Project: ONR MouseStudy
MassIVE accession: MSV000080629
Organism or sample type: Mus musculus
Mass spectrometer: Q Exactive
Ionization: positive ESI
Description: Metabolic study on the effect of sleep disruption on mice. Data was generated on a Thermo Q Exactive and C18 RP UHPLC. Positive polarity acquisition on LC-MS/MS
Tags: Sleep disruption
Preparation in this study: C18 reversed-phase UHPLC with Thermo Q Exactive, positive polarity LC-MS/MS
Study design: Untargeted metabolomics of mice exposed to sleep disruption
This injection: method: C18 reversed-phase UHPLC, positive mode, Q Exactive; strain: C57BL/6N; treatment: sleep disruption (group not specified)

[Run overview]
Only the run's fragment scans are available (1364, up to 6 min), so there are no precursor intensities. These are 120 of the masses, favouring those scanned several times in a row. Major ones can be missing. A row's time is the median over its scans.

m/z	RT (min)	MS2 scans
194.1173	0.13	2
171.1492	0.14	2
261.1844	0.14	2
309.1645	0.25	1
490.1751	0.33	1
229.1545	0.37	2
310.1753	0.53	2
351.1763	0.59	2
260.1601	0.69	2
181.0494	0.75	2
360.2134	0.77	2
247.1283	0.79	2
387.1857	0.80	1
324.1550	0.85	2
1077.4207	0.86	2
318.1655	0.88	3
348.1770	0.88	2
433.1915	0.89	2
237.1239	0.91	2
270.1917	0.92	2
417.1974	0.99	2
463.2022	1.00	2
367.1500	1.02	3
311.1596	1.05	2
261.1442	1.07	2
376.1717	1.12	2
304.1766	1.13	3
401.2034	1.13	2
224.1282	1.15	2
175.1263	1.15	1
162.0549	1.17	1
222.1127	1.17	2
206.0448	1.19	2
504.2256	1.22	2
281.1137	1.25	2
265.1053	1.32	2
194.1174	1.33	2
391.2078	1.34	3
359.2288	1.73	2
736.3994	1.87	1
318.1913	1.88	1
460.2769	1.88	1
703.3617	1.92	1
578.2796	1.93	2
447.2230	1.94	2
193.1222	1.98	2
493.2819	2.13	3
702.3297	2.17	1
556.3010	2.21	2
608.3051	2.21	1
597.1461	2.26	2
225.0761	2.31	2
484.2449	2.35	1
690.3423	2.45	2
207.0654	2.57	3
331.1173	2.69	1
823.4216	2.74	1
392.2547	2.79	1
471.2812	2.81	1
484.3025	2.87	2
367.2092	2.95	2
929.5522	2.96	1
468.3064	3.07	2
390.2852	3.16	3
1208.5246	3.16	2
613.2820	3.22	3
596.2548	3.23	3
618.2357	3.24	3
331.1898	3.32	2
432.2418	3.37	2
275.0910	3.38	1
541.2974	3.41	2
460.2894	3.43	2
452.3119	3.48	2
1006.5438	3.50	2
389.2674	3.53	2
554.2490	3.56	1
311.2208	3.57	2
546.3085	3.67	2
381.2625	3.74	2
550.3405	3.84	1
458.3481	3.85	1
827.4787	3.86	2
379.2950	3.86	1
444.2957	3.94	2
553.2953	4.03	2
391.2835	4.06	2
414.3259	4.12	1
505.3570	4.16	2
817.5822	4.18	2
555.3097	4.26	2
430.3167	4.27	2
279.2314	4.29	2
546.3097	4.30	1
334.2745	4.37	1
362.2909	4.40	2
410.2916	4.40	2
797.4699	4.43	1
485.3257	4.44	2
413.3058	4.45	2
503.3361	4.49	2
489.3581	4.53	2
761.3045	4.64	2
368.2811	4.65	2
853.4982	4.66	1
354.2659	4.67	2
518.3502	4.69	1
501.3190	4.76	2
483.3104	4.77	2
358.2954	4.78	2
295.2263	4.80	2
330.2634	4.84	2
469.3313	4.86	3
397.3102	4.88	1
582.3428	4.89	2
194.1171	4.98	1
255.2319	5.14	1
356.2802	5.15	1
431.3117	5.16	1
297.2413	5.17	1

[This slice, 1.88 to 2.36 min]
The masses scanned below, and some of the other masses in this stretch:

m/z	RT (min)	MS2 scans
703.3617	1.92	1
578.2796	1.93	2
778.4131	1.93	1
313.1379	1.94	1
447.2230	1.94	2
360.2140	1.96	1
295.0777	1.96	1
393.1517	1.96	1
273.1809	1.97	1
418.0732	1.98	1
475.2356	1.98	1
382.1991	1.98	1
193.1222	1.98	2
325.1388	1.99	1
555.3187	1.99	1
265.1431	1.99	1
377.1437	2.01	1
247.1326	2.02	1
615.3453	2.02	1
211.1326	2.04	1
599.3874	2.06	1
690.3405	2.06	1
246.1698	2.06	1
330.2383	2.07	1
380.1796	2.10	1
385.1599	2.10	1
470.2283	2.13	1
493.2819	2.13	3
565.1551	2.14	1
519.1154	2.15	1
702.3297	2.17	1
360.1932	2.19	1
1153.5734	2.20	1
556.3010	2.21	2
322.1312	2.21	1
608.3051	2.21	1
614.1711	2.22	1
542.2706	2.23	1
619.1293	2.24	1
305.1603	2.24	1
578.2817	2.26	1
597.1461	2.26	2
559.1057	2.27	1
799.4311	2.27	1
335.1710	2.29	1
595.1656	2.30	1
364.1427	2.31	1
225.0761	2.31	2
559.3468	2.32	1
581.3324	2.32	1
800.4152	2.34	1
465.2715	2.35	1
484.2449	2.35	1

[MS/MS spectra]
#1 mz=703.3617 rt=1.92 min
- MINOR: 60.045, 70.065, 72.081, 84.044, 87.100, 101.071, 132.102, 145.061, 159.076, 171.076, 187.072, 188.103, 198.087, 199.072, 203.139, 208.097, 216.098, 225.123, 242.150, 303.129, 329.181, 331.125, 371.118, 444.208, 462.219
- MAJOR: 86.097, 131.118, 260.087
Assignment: Ion C29H51N8O12+, likely [M+H]+ of C29H50N8O12; structure open.
Fragment ions: 462.219: C18H32N5O9+ | 260.087: C9H14N3O6+ | 242.150: C11H20N3O3+ | 225.123: C11H17N2O3+ | 216.098: C8H14N3O4+ | 208.097: C11H14NO3+ | 203.139: C9H19N2O3+ | 198.087: C8H12N3O3+ | 188.103: C7H14N3O3+ | 187.072: C7H11N2O4+ | 159.076: C6H11N2O3+ | 145.061: C5H9N2O3+ | 132.102: C6H14NO2+ | 131.118: C6H15N2O+ | 101.071: C4H9N2O+ | 86.097: C5H12N+ | 84.044: C4H6NO+ | 72.081: C4H10N+ | 70.065: C4H8N+ | 60.045: C2H6NO+

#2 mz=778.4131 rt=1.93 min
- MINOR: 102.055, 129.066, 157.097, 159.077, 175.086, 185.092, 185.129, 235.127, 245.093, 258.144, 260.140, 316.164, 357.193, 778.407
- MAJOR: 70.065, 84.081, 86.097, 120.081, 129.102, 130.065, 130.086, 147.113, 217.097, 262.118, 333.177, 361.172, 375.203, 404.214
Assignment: Ion C35H56N9O11+, likely [M+H]+ of C35H55N9O11; structure open.
Fragment ions: 778.407: precursor | 262.118: C13H16N3O3+ | 260.140: C14H18N3O2+ | 258.144: C11H20N3O4+ | 245.093: C13H13N2O3+ | 217.097: C12H13N2O2+ | 185.129: C9H17N2O2+ | 185.092: C8H13N2O3+ | 175.086: C10H11N2O+ | 159.077: C6H11N2O3+ | 157.097: C7H13N2O2+ | 147.113: C6H15N2O2+ | 130.086: C6H12NO2+ | 130.065: C9H8N+ | 129.102: C6H13N2O+ | 129.066: C5H9N2O2+ | 120.081: C8H10N+ | 102.055: C4H8NO2+ | 86.097: C5H12N+ | 84.081: C5H10N+ | 70.065: C4H8N+

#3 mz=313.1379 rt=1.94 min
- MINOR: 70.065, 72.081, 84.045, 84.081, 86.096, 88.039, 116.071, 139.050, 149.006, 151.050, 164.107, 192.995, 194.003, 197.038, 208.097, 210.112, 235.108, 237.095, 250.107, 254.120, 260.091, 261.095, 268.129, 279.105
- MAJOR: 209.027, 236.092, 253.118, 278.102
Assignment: Best ion formula, uncertain: C14H21N2O6+. A better scan would help confirm this.
Fragment ions: 278.102: C14H16NO5+ | 260.091: C14H14NO4+ | 253.118: C12H17N2O4+ | 250.107: C13H16NO4+ | 236.092: C12H14NO4+ | 235.108: C12H15N2O3+ | 210.112: C11H16NO3+ | 208.097: C11H14NO3+ | 164.107: C10H14NO+ | 151.050: C7H7N2O2+ | 139.050: C6H7N2O2+ | 116.071: C5H10NO2+ | 88.039: C3H6NO2+ | 86.096: C5H12N+ | 84.081: C5H10N+ | 84.045: C4H6NO+ | 72.081: C4H10N+ | 70.065: C4H8N+

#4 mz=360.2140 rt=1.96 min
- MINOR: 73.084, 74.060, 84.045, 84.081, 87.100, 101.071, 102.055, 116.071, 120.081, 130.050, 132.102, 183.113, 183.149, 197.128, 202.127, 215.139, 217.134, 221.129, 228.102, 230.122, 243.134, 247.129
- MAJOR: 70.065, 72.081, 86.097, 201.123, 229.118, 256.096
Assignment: Ion C16H30N3O6+, likely [M+H]+ of C16H29N3O6; structure open. A better scan would help confirm this.
Fragment ions: 247.129: C10H19N2O5+ | 243.134: C11H19N2O4+ | 229.118: C10H17N2O4+ | 228.102: C14H14NO2+ | 217.134: C13H17N2O+ | 215.139: C10H19N2O3+ | 201.123: C9H17N2O3+ | 197.128: C10H17N2O2+ | 183.149: C10H19N2O+ | 183.113: C9H15N2O2+ | 132.102: C6H14NO2+ | 130.050: C5H8NO3+ | 120.081: C8H10N+ | 116.071: C5H10NO2+ | 102.055: C4H8NO2+ | 101.071: C4H9N2O+ | 86.097: C5H12N+ | 84.081: C5H10N+ | 84.045: C4H6NO+ | 74.060: C3H8NO+ | 72.081: C4H10N+ | 70.065: C4H8N+

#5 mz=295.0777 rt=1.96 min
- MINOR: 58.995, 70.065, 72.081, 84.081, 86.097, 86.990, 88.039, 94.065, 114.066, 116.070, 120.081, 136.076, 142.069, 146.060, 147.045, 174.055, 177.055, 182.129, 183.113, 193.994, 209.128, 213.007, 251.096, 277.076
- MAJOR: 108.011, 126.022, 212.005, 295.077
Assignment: Ion C10H19N2O4S2+, likely [M+H]+ of C10H18N2O4S2; structure open. Likely class: Carboxylic acids and derivatives.
Ranked candidates for C10H18N2O4S2 [M+H]+: CCC(C)C1=NC(C(=O)NCCS(=O)(=O)O)CS1 (0.48) | other (0.52)
Fragment ions: 295.077: precursor | 212.005: C5H10NO4S2+ | 193.994: C5H8NO3S2+ | 183.113: C9H15N2O2+ | 147.045: C9H7O2+ | 146.060: C9H8NO+ | 142.069: C7H12NS+ | 136.076: C8H10NO+ | 126.022: C2H8NO3S+ | 120.081: C8H10N+ | 116.070: C5H10NO2+ | 108.011: C2H6NO2S+ | 94.065: C6H8N+ | 88.039: C3H6NO2+ | 86.990: C3H3OS+ | 86.097: C5H12N+ | 84.081: C5H10N+ | 72.081: C4H10N+ | 70.065: C4H8N+ | 58.995: C2H3S+

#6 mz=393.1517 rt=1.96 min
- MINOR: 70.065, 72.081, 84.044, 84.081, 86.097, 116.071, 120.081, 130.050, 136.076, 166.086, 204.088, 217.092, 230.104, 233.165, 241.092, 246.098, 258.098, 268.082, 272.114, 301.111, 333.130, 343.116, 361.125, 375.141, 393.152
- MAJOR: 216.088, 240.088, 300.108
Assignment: Tentatively COC(=O)NC(C(=O)OC)C(O)Cc1c(C)nc2n(C)c3nc[nH]c3c(=O)n12 (C16H20N6O6, [M+H]+). Likely class: Carboxylic acids and derivatives.
Ranked candidates for C16H20N6O6 [M+H]+: COC(=O)NC(C(=O)OC)C(O)Cc1c(C)nc2n(C)c3nc[nH]c3c(=O)n12 (0.64) | COC(=O)NC(CC(O)c1c(C)nc2n(C)c3nc[nH]c3c(=O)n12)C(=O)OC (in silico) (0.03) | other (0.33)
Fragment ions: 393.152: precursor | 375.141: C16H19N6O5+ | 361.125: C15H17N6O5+ | 300.108: C14H14N5O3+ | 230.104: C11H12N5O+ | 216.088: C10H10N5O+ | 204.088: C9H10N5O+ | 120.081: C8H10N+ | 116.071: C5H10NO2+ | 86.097: C5H12N+ | 72.081: C4H10N+ | 70.065: C4H8N+

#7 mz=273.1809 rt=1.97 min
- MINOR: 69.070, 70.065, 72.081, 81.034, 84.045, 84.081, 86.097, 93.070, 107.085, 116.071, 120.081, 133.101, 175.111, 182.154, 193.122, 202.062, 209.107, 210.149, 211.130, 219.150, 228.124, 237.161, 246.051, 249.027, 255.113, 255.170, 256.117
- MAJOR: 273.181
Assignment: Best ion formula, uncertain: C13H25N2O4+. A better scan would help confirm this.
Fragment ions: 273.181: precursor | 255.170: C13H23N2O3+ | 237.161: C13H21N2O2+ | 228.124: C11H18NO4+ | 219.150: C13H19N2O+ | 210.149: C12H20NO2+ | 193.122: C12H17O2+ | 182.154: C11H20NO+ | 175.111: C12H15O+ | 133.101: C10H13+ | 120.081: C8H10N+ | 116.071: C5H10NO2+ | 107.085: C8H11+ | 93.070: C7H9+ | 86.097: C5H12N+ | 84.081: C5H10N+ | 84.045: C4H6NO+ | 81.034: C5H5O+ | 72.081: C4H10N+ | 70.065: C4H8N+ | 69.070: C5H9+

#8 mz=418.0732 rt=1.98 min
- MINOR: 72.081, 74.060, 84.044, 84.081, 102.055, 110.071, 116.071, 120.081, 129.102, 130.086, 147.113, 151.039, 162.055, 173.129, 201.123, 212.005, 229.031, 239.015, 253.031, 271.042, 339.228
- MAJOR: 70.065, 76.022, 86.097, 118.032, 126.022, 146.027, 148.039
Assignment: Best ion formula, uncertain: C15H20N3O7S2+.
Fragment ions: 271.042: C7H15N2O5S2+ | 253.031: C7H13N2O4S2+ | 212.005: C5H10NO4S2+ | 201.123: C9H17N2O3+ | 162.055: C9H8NO2+ | 151.039: C8H7O3+ | 148.039: C8H6NO2+ | 147.113: C6H15N2O2+ | 146.027: C5H8NO2S+ | 130.086: C6H12NO2+ | 129.102: C6H13N2O+ | 126.022: C2H8NO3S+ | 120.081: C8H10N+ | 118.032: C4H8NOS+ | 116.071: C5H10NO2+ | 110.071: C5H8N3+ | 102.055: C4H8NO2+ | 86.097: C5H12N+ | 84.081: C5H10N+ | 84.044: C4H6NO+ | 76.022: C2H6NS+ | 74.060: C3H8NO+ | 72.081: C4H10N+ | 70.065: C4H8N+

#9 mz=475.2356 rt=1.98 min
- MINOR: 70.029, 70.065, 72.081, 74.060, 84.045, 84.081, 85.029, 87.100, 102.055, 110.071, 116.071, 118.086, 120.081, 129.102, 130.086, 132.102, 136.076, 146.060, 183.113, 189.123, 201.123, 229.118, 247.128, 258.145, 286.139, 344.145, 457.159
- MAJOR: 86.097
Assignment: Fragments with one fitting formula: 116.071 C5H10NO2+, 86.097 C5H12N+, 84.081 C5H10N+, 84.045 C4H6NO+, 72.081 C4H10N+, 70.065 C4H8N+.

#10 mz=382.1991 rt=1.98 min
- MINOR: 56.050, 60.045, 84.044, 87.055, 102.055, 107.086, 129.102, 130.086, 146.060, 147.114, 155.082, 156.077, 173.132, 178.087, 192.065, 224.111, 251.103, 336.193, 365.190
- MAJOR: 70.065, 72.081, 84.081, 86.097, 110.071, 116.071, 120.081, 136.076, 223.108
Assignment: Tentatively Leu-Ser-Tyr, CC(C)CC(N)C(=O)NC(CO)C(=O)NC(Cc1ccc(O)cc1)C(=O)O or a related isomer (C18H27N3O6, [M+H]+).
Fragment ions: 336.193: C17H26N3O4+ | 251.103: C12H15N2O4+ | 223.108: C11H15N2O3+ | 192.065: C10H10NO3+ | 178.087: C10H12NO2+ | 173.132: C13H17+ | 156.077: C6H10N3O2+ | 155.082: C7H11N2O2+ | 147.114: C6H15N2O2+ | 146.060: C9H8NO+ | 136.076: C8H10NO+ | 130.086: C6H12NO2+ | 129.102: C6H13N2O+ | 120.081: C8H10N+ | 116.071: C5H10NO2+ | 110.071: C5H8N3+ | 107.086: C8H11+ | 102.055: C4H8NO2+ | 87.055: C3H7N2O+ | 86.097: C5H12N+ | 84.081: C5H10N+ | 84.044: C4H6NO+ | 72.081: C4H10N+ | 70.065: C4H8N+ | 60.045: C2H6NO+ | 56.050: C3H6N+

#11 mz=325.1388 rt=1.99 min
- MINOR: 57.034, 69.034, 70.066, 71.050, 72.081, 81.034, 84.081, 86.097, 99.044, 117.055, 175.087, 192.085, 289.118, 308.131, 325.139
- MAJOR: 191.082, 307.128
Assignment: Likely Quinoxalinedione + 2Methyl +, Cc1cc2[nH]c(=O)c(=O)n(CC(O)C(O)C(O)CO)c2cc1C (C15H20N2O6, [M+H]+). Likely class: Diazanaphthalenes.
Ranked candidates for C15H20N2O6 [M+H]+: Quinoxalinedione + 2Methyl +, Cc1cc2[nH]c(=O)c(=O)n(CC(O)C(O)C(O)CO)c2cc1C (0.83) | other (0.17)
Fragment ions: 325.139: precursor | 307.128: C15H19N2O5+ | 191.082: C10H11N2O2+ (*n1c(=O)c(=O)[nH]c2cc(C)c(C)cc21) | 175.087: C10H11N2O+ | 99.044: C5H7O2+ | 86.097: C5H12N+ | 81.034: C5H5O+ | 71.050: C4H7O+ | 69.034: C4H5O+

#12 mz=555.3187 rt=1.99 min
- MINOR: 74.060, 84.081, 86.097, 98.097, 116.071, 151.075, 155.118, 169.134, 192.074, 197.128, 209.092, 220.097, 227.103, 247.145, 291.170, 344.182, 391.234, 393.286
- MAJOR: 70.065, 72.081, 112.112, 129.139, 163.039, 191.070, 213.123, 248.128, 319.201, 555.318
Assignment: Ion C30H43N4O6+, likely [M+H]+ of C30H42N4O6; structure open.
Fragment ions: 555.318: precursor | 393.286: C21H37N4O3+ | 391.234: C20H31N4O4+ | 344.182: C15H26N3O6+ | 319.201: C18H27N2O3+ | 291.170: C16H23N2O3+ | 248.128: C14H18NO3+ | 247.145: C14H19N2O2+ | 227.103: C10H15N2O4+ | 220.097: C12H14NO3+ | 213.123: C10H17N2O3+ | 209.092: C10H13N2O3+ | 197.128: C10H17N2O2+ | 191.070: C11H11O3+ | 169.134: C9H17N2O+ | 163.039: C9H7O3+ | 155.118: C8H15N2O+ | 151.075: C9H11O2+ | 129.139: C7H17N2+ | 116.071: C5H10NO2+ | 112.112: C7H14N+ | 98.097: C6H12N+ | 86.097: C5H12N+ | 84.081: C5H10N+ | 74.060: C3H8NO+ | 72.081: C4H10N+ | 70.065: C4H8N+

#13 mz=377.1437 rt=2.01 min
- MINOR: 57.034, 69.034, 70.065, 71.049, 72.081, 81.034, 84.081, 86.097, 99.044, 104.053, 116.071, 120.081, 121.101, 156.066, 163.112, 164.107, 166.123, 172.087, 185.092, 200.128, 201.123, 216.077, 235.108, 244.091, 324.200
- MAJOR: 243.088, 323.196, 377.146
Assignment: Likely Riboflavin, Cc1cc2nc3c(=O)[nH]c(=O)nc-3n(CC(O)C(O)C(O)CO)c2cc1C (C17H20N4O6, [M+H]+). Likely class: Pteridines and derivatives.
Ranked candidates for C17H20N4O6 [M+H]+: Riboflavin, Cc1cc2nc3c(=O)[nH]c(=O)nc-3n(CC(O)C(O)C(O)CO)c2cc1C (0.80) | Cc1cc2nc3[nH]c(=O)n(CC(O)C(O)C(O)CO)c(=O)c3nc2cc1C (0.04) | other (0.16)
Fragment ions: 377.146: precursor | 216.077: C11H10N3O2+ | 201.123: C9H17N2O3+ | 185.092: C8H13N2O3+ | 172.087: C10H10N3+ | 166.123: C10H16NO+ | 164.107: C10H14NO+ | 163.112: C11H15O+ | 156.066: C7H10NO3+ | 121.101: C9H13+ | 120.081: C8H10N+ | 116.071: C5H10NO2+ | 99.044: C5H7O2+ | 86.097: C5H12N+ | 84.081: C5H10N+ | 81.034: C5H5O+ | 72.081: C4H10N+ | 71.049: C4H7O+ | 70.065: C4H8N+ | 69.034: C4H5O+ | 57.034: C3H5O+

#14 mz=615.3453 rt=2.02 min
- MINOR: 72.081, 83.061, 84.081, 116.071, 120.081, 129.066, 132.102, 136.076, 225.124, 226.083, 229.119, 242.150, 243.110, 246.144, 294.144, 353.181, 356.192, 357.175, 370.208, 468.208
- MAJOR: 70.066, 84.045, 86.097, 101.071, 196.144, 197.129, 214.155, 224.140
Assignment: Ion C26H47N8O9+, likely [M+H]+ of C26H46N8O9; structure open.
Fragment ions: 468.208: C20H30N5O8+ | 294.144: C14H20N3O4+ | 246.144: C10H20N3O4+ | 242.150: C11H20N3O3+ | 225.124: C11H17N2O3+ | 224.140: C11H18N3O2+ | 214.155: C10H20N3O2+ | 197.129: C10H17N2O2+ | 196.144: C10H18N3O+ | 136.076: C8H10NO+ | 132.102: C6H14NO2+ | 129.066: C5H9N2O2+ | 120.081: C8H10N+ | 116.071: C5H10NO2+ | 101.071: C4H9N2O+ | 86.097: C5H12N+ | 84.081: C5H10N+ | 84.045: C4H6NO+ | 83.061: C4H7N2+ | 72.081: C4H10N+ | 70.066: C4H8N+

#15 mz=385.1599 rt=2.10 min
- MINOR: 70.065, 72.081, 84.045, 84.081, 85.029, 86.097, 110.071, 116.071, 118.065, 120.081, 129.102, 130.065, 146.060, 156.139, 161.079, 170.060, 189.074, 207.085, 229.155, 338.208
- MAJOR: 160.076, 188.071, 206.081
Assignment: Ion C17H25N2O8+, likely [M+NH4]+ of C17H21NO8; structure open. Likely class: Indoles and derivatives.
Ranked candidates for C17H21NO8 [M+NH4]+: O=C(O)C(Cc1c[nH]c2ccccc12)OC1OC(CO)C(O)C(O)C1O (in silico) (0.12) | other (0.88)
Fragment ions: 229.155: C11H21N2O3+ | 206.081: C11H12NO3+ | 188.071: C11H10NO2+ | 160.076: C10H10NO+ | 146.060: C9H8NO+ | 130.065: C9H8N+ | 129.102: C6H13N2O+ | 120.081: C8H10N+ | 118.065: C8H8N+ | 116.071: C5H10NO2+ | 86.097: C5H12N+ | 85.029: C4H5O2+ | 84.081: C5H10N+ | 72.081: C4H10N+ | 70.065: C4H8N+

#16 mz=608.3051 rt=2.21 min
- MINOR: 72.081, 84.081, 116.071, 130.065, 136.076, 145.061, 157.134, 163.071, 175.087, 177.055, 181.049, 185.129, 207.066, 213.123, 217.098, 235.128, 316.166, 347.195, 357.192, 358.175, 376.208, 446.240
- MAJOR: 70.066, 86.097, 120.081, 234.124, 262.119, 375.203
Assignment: Ion C27H42N7O9+, likely [M+H]+ of C27H41N7O9; structure open. Likely class: Polypeptides.
Fragment ions: 316.166: C17H22N3O3+ | 262.119: C13H16N3O3+ | 234.124: C12H16N3O2+ | 217.098: C12H13N2O2+ | 213.123: C10H17N2O3+ | 185.129: C9H17N2O2+ | 181.049: C9H9O4+ | 177.055: C10H9O3+ | 175.087: C10H11N2O+ | 163.071: C5H11N2O4+ | 157.134: C8H17N2O+ | 145.061: C5H9N2O3+ | 136.076: C8H10NO+ | 130.065: C9H8N+ | 120.081: C8H10N+ | 116.071: C5H10NO2+ | 86.097: C5H12N+ | 84.081: C5H10N+ | 72.081: C4H10N+ | 70.066: C4H8N+

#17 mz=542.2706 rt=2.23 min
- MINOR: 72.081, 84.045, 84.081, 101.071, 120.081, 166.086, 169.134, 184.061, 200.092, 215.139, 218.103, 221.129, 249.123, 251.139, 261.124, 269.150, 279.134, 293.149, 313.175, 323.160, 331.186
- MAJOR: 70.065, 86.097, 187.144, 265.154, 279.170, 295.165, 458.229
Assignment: Ion C25H40N3O10+, likely [M+H]+ of C25H39N3O10; structure open. Likely class: Carboxylic acids and derivatives.
Ranked candidates for C25H39N3O10 [M+H]+: CC(C)CC(NC(=O)C(NCC(=O)C(O)C(O)C(O)CO)C(C)O)C(=O)NC(Cc1ccccc1)C(=O)O (in silico) (0.16) | CCC(C)C(NC(=O)C(NCC(=O)C(O)C(O)C(O)CO)C(C)O)C(=O)NC(Cc1ccccc1)C(=O)O (in silico) (0.03) | other (0.81)
Fragment ions: 458.229: C24H32N3O6+ | 331.186: C15H27N2O6+ | 323.160: C16H23N2O5+ | 313.175: C15H25N2O5+ | 295.165: C15H23N2O4+ | 293.149: C15H21N2O4+ | 279.170: C15H23N2O3+ | 279.134: C14H19N2O4+ | 269.150: C13H21N2O4+ | 265.154: C14H21N2O3+ | 261.124: C14H17N2O3+ | 251.139: C13H19N2O3+ | 249.123: C13H17N2O3+ | 221.129: C12H17N2O2+ | 218.103: C9H16NO5+ | 215.139: C10H19N2O3+ | 200.092: C9H14NO4+ | 187.144: C9H19N2O2+ | 184.061: C8H10NO4+ | 169.134: C9H17N2O+ | 166.086: C9H12NO2+ | 120.081: C8H10N+ | 101.071: C4H9N2O+ | 86.097: C5H12N+ | 84.081: C5H10N+ | 84.045: C4H6NO+ | 72.081: C4H10N+ | 70.065: C4H8N+

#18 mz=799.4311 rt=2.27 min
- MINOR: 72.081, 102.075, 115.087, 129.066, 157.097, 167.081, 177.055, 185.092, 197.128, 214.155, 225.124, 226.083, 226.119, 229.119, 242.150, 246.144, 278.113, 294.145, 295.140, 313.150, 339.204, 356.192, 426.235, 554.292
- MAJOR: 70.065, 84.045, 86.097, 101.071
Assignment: Ion C34H59N10O12+, likely [M+H]+ of C34H58N10O12; structure open.
Fragment ions: 278.113: C13H16N3O4+ | 242.150: C11H20N3O3+ | 226.119: C10H16N3O3+ | 225.124: C11H17N2O3+ | 214.155: C10H20N3O2+ | 197.128: C10H17N2O2+ | 185.092: C8H13N2O3+ | 177.055: C10H9O3+ | 167.081: C8H11N2O2+ | 157.097: C7H13N2O2+ | 129.066: C5H9N2O2+ | 115.087: C5H11N2O+ | 101.071: C4H9N2O+ | 86.097: C5H12N+ | 84.045: C4H6NO+ | 70.065: C4H8N+

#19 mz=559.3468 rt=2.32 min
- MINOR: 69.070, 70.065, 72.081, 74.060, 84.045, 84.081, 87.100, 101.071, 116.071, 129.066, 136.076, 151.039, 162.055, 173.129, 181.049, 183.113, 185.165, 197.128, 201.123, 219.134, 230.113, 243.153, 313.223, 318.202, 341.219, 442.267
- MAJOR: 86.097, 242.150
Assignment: Ion C25H47N6O8+, likely [M+H]+ of C25H46N6O8; structure open. Likely class: Carboxylic acids and derivatives.
Fragment ions: 313.223: C15H29N4O3+ | 242.150: C11H20N3O3+ | 219.134: C9H19N2O4+ | 201.123: C9H17N2O3+ | 197.128: C10H17N2O2+ | 181.049: C9H9O4+ | 173.129: C8H17N2O2+ | 86.097: C5H12N+ | 74.060: C3H8NO+ | 72.081: C4H10N+ | 70.065: C4H8N+

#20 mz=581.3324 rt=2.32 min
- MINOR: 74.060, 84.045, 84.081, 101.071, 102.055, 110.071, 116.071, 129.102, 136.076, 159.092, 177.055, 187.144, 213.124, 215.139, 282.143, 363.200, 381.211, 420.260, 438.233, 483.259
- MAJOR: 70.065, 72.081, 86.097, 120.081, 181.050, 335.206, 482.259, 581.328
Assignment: Fragments with one fitting formula: 129.102 C6H13N2O+, 120.081 C8H10N+, 116.071 C5H10NO2+, 102.055 C4H8NO2+, 101.071 C4H9N2O+, 86.097 C5H12N+, 84.081 C5H10N+, 84.045 C4H6NO+, 74.060 C3H8NO+, 72.081 C4H10N+, 70.065 C4H8N+.

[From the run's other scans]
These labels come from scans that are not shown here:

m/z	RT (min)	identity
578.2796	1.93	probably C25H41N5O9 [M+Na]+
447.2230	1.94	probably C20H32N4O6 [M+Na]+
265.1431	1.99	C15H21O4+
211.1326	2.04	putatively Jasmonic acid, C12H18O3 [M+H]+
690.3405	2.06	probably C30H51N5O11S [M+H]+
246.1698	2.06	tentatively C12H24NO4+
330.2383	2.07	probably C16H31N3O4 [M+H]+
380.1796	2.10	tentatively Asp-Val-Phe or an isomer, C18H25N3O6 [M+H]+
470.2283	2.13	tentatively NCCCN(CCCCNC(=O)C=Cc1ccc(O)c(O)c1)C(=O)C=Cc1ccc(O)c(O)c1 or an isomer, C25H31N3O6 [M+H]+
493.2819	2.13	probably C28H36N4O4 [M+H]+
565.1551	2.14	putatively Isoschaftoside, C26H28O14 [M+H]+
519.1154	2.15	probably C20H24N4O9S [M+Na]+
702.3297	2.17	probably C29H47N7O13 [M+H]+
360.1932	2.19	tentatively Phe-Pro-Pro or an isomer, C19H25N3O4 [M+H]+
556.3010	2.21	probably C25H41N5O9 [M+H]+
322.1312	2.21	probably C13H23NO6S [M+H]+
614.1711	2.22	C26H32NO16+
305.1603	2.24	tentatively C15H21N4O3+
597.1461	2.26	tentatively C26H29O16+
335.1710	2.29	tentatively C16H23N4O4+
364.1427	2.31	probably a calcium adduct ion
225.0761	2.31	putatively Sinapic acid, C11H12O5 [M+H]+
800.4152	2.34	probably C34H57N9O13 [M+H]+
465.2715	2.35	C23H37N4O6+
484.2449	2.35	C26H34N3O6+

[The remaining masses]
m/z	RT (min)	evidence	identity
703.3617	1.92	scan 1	probably C29H50N8O12 [M+H]+
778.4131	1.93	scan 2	probably C35H55N9O11 [M+H]+
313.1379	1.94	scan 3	tentatively C14H21N2O6+
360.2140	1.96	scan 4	probably C16H29N3O6 [M+H]+
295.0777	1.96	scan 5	probably C10H18N2O4S2 [M+H]+
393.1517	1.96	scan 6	tentatively COC(=O)NC(C(=O)OC)C(O)Cc1c(C)nc2n(C)c3nc[nH]c3c(=O)n12, C16H20N6O6 [M+H]+
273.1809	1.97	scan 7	tentatively C13H25N2O4+
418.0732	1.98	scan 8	tentatively C15H20N3O7S2+
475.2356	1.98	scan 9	unknown
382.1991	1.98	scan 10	tentatively Leu-Ser-Tyr or an isomer, C18H27N3O6 [M+H]+
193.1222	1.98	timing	probably [M+H-H2O]+ of the molecule that gives 211.1326 (putatively Jasmonic acid)
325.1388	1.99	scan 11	likely Quinoxalinedione + 2Methyl +, C15H20N2O6 [M+H]+
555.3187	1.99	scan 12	probably C30H42N4O6 [M+H]+
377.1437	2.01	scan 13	likely Riboflavin, C17H20N4O6 [M+H]+
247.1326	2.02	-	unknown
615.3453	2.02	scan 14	probably C26H46N8O9 [M+H]+
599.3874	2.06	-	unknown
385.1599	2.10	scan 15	probably C17H21NO8 [M+NH4]+
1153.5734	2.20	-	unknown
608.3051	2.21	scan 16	probably C27H41N7O9 [M+H]+
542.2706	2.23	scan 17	probably C25H39N3O10 [M+H]+
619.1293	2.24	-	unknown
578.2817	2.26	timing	probably [M+Na]+ of the molecule that gives 556.3010 (C25H41N5O9)
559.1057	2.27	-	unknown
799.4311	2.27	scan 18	probably C34H58N10O12 [M+H]+
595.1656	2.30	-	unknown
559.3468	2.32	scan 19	probably C25H46N6O8 [M+H]+
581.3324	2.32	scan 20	unknown

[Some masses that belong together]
- At 2.04 min, 2 masses probably come from one molecule, putatively Jasmonic acid (C12H18O3): 211.1326 [M+H]+ and 193.1222 [M+H-H2O]+.
- At 2.21 min, 2 masses probably come from one molecule, C25H41N5O9: 556.3010 [M+H]+ and 578.2817 [M+Na]+.